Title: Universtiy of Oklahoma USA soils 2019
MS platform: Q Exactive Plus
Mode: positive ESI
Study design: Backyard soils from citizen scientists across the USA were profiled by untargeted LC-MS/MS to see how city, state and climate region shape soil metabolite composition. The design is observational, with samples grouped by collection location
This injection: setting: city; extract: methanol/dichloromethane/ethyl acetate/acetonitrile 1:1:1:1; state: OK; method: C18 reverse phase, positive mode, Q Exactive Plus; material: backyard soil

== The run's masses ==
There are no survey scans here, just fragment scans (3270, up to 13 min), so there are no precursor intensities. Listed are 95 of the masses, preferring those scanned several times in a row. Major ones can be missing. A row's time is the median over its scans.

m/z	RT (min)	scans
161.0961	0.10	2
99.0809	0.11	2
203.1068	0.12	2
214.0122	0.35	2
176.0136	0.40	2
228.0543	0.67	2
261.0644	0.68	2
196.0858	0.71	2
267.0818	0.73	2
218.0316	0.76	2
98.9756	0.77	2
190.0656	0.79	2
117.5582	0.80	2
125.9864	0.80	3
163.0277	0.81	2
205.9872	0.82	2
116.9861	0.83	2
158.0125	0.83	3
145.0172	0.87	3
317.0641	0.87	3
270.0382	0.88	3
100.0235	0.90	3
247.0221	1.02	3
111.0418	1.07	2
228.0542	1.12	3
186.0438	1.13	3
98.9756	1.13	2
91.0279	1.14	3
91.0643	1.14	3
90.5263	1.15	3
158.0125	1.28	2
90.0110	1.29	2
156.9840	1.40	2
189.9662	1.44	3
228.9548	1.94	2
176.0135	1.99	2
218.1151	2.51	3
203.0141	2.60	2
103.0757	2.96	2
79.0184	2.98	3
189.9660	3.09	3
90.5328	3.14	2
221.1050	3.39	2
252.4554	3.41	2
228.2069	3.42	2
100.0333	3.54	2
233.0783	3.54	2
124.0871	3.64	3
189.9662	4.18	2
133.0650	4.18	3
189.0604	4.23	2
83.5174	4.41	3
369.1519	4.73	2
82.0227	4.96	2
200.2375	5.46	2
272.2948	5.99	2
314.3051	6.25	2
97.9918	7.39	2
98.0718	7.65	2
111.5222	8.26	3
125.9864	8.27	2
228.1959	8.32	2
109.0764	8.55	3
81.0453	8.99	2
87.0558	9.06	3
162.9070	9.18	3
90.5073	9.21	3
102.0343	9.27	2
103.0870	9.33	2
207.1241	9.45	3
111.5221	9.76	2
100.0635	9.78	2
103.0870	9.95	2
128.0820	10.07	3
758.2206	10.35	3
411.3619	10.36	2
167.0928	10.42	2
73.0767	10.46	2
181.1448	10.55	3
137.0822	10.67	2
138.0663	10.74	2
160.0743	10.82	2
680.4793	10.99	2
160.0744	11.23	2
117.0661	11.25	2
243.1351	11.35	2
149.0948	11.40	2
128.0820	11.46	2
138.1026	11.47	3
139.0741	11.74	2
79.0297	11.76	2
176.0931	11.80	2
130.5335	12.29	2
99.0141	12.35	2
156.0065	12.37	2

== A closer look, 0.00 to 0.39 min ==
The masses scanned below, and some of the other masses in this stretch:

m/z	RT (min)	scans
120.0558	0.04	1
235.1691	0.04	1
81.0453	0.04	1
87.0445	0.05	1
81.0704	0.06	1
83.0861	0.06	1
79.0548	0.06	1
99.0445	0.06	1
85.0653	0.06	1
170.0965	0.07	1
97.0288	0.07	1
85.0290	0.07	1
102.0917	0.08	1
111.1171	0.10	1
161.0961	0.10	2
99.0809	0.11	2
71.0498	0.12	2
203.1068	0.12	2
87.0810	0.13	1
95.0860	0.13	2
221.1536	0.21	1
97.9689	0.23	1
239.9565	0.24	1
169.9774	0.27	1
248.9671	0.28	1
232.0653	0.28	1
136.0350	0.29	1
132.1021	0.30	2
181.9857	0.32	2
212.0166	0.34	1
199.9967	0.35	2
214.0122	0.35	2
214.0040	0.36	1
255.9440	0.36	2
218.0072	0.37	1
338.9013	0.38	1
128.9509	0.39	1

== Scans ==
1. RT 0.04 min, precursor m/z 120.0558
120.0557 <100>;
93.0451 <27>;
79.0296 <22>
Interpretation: Ion formula C6H6N3+; adduct and structure open.
Fragment ions:
- 120.0557: precursor
- 93.0451: C5H5N2+ (loss of HCN)
- 79.0296: C4H3N2+ (loss of C2H3N)

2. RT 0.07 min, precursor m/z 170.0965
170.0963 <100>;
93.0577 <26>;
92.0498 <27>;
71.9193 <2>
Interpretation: Ion formula C12H12N+; adduct and structure open.
Fragment ions:
- 170.0963: precursor
- 93.0577: C6H7N+•
- 92.0498: C6H6N+ (loss of C6H6)

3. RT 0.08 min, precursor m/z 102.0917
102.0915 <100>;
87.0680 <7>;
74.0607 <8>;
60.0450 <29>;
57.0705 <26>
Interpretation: Ion formula C5H12NO+; adduct and structure open.
Fragment ions:
- 102.0915: precursor
- 74.0607: C3H8NO+ (loss of C2H4)
- 60.0450: C2H6NO+ (loss of C3H6)
- 57.0705: C4H9+ (loss of CH3NO)

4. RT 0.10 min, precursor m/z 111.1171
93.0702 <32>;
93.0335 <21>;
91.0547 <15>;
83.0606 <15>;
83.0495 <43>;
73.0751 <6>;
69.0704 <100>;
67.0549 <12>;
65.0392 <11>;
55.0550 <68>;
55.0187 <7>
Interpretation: Ion formula C8H15+; adduct and structure open.
Fragment ions:
- 69.0704: C5H9+ (loss of C3H6)
- 67.0549: C5H7+ (loss of C3H8)
- 55.0550: C4H7+ (loss of C4H8)

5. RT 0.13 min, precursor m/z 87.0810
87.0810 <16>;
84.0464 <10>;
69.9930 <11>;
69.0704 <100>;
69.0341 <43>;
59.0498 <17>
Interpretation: C5H11O+; most likely C5H10O as [M+H]+. No structure assigned. Class: Organooxygen compounds.
Fragment ions:
- 87.0810: precursor
- 69.0704: C5H9+ (loss of H2O)
- 59.0498: C3H7O+ (loss of C2H4)
Ranked candidates for C5H10O [M+H]+:
- 2-methyl-3-buten-2-ol, C=CC(C)(C)O: 0.36
- Cyclopentanol, OC1CCCC1: 0.08
- 2-Pentanone, CCCC(C)=O: 0.03
- Isovaleraldehyde, CC(C)CC=O: 0.03
- 2-methylbutanal, CCC(C)C=O: 0.03
- none of these: 0.47

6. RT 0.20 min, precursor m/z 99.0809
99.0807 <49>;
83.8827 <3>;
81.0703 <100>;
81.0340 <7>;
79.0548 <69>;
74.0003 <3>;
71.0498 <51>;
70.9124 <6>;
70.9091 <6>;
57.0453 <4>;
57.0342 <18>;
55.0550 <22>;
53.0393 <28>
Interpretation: C6H11O+; most likely C6H10O as [M+H]+. No structure assigned. Class: Organooxygen compounds.
Fragment ions:
- 99.0807: precursor
- 81.0703: C6H9+ (loss of H2O)
- 71.0498: C4H7O+ (loss of C2H4)
- 57.0342: C3H5O+ (loss of C3H6)
- 55.0550: C4H7+ (loss of C2H4O)
- 53.0393: C4H5+ (loss of C2H6O)
Ranked candidates for C6H10O [M+H]+:
- hexenal, CCCC=CC=O: 0.32
- Cyclohexanone, O=C1CCCCC1: 0.13
- 4-hexen-3-one, CC=CC(=O)CC: 0.04
- none of these: 0.51

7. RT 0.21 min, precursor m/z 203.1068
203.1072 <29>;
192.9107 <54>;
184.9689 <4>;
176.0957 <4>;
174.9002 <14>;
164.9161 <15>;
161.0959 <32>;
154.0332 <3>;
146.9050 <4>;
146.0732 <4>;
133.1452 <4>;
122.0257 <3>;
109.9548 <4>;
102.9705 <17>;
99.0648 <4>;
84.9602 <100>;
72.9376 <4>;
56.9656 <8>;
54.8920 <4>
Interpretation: Ion formula probably C13H15O2+. A better scan would help confirm this. Much of the strong signal is not assigned to this ion.

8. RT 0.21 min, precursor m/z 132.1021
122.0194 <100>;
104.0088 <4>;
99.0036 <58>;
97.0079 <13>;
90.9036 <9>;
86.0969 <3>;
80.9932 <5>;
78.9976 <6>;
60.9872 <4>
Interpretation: Ion formula C6H14NO2+; adduct and structure open. Much of the strong signal is not assigned to this ion.

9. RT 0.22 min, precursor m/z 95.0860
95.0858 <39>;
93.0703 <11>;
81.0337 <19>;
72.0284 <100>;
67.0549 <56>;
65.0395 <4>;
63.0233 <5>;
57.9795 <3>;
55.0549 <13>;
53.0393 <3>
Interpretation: Ion formula probably C7H11+.

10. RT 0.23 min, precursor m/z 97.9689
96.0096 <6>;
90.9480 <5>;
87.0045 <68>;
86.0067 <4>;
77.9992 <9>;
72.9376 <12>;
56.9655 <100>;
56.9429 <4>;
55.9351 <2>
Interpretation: Reads as inorganic or metal-containing ion.

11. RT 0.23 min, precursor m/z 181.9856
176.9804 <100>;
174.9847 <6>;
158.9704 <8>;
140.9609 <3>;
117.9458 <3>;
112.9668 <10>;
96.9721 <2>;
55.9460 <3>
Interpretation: Reads as inorganic or metal-containing ion.

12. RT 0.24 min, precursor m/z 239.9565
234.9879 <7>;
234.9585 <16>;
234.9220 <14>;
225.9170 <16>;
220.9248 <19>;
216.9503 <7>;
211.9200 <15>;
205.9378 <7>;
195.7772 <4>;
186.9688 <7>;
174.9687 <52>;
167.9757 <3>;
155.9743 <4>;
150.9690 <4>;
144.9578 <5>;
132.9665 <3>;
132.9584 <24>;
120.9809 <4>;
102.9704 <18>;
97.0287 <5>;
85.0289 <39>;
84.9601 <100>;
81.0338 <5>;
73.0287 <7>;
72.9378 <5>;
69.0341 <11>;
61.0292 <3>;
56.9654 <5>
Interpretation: Reads as inorganic or metal-containing ion.

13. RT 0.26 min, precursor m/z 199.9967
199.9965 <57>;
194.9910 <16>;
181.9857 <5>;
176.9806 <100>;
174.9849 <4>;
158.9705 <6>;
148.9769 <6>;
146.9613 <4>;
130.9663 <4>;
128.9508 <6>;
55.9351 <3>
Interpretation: Reads as inorganic or metal-containing ion.

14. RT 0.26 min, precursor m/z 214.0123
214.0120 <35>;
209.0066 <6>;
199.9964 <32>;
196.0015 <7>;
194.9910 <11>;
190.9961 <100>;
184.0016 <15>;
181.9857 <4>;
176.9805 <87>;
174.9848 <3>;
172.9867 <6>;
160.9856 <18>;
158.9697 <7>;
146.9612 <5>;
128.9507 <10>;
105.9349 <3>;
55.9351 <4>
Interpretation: Reads as inorganic or metal-containing ion.

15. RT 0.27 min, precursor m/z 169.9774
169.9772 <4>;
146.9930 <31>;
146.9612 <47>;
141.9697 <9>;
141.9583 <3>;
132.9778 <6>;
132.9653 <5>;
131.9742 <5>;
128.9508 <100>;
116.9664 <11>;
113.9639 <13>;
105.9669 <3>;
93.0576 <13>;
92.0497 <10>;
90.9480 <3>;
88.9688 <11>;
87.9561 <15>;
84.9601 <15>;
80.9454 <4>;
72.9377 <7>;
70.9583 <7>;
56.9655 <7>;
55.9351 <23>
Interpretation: Reads as inorganic or metal-containing ion.

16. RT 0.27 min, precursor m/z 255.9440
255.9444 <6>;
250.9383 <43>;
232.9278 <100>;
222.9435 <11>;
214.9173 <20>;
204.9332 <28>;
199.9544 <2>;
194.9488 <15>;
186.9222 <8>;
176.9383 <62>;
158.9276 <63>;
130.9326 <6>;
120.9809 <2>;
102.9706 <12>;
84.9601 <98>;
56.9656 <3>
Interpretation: Reads as inorganic or metal-containing ion.

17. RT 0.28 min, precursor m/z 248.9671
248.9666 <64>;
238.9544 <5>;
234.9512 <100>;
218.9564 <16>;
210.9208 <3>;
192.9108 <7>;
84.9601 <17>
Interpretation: Reads as inorganic or metal-containing ion.

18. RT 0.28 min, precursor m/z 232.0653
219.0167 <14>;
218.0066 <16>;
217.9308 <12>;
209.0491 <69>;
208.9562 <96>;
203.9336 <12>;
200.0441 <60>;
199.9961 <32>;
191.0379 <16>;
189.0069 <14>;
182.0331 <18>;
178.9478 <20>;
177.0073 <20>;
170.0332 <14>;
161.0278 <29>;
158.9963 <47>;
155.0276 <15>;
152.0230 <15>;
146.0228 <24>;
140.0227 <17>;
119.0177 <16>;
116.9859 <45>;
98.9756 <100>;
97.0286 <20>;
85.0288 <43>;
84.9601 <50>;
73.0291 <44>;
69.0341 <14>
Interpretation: Low-mass fragments fit 85.0288 C4H5O2+, 73.0291 C3H5O2+, 69.0341 C4H5O+.

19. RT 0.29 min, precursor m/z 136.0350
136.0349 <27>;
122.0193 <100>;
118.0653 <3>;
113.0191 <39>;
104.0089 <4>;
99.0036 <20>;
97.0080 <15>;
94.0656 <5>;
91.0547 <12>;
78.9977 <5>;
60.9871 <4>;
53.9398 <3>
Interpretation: Low-mass fragments fit 91.0547 C7H7+.

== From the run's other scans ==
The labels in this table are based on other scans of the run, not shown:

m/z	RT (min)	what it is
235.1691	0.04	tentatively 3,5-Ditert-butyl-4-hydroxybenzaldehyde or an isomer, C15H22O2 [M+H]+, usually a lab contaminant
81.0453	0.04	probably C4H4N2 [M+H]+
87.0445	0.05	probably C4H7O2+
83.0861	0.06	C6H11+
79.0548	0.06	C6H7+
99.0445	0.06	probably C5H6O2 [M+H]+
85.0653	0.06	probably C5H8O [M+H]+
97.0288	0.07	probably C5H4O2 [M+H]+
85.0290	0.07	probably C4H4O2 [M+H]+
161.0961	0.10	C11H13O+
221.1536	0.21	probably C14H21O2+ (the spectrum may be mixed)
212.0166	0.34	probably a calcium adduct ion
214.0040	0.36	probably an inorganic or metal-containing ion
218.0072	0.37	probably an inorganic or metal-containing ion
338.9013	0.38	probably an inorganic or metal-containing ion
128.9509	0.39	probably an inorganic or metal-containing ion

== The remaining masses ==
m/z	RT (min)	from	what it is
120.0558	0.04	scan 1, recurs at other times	C6H6N3+ (perhaps background, or a peak's tail)
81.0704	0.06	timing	probably [M+H-H2O]+ of the molecule that gives 99.0809 (C6H10O)
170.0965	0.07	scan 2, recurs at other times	C12H12N+ (perhaps background, or a peak's tail)
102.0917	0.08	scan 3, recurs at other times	C5H12NO+ (perhaps background, or a peak's tail)
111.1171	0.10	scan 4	C8H15+
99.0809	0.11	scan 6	probably C6H10O [M+H]+
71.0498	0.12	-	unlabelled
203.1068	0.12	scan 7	tentatively C13H15O2+ (the spectrum may be mixed)
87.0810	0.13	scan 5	probably C5H10O [M+H]+
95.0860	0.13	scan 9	tentatively C7H11+
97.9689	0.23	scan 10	probably an inorganic or metal-containing ion
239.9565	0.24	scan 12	probably an inorganic or metal-containing ion
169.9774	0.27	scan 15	probably an inorganic or metal-containing ion
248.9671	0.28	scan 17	probably an inorganic or metal-containing ion
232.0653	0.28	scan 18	unlabelled
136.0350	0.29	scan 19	unlabelled
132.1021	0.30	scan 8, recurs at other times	probably C6H14NO2+ (the spectrum may be mixed) (perhaps background, or a peak's tail)
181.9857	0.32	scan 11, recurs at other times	probably an inorganic or metal-containing ion (perhaps background, or a peak's tail)
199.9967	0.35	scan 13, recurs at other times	probably an inorganic or metal-containing ion (perhaps background, or a peak's tail)
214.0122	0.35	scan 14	probably an inorganic or metal-containing ion
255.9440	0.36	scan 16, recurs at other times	probably an inorganic or metal-containing ion (perhaps background, or a peak's tail)

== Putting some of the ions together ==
- At 0.11 min, 2 masses probably come from one molecule, C6H10O: 99.0809 [M+H]+ and 81.0704 [M+H-H2O]+.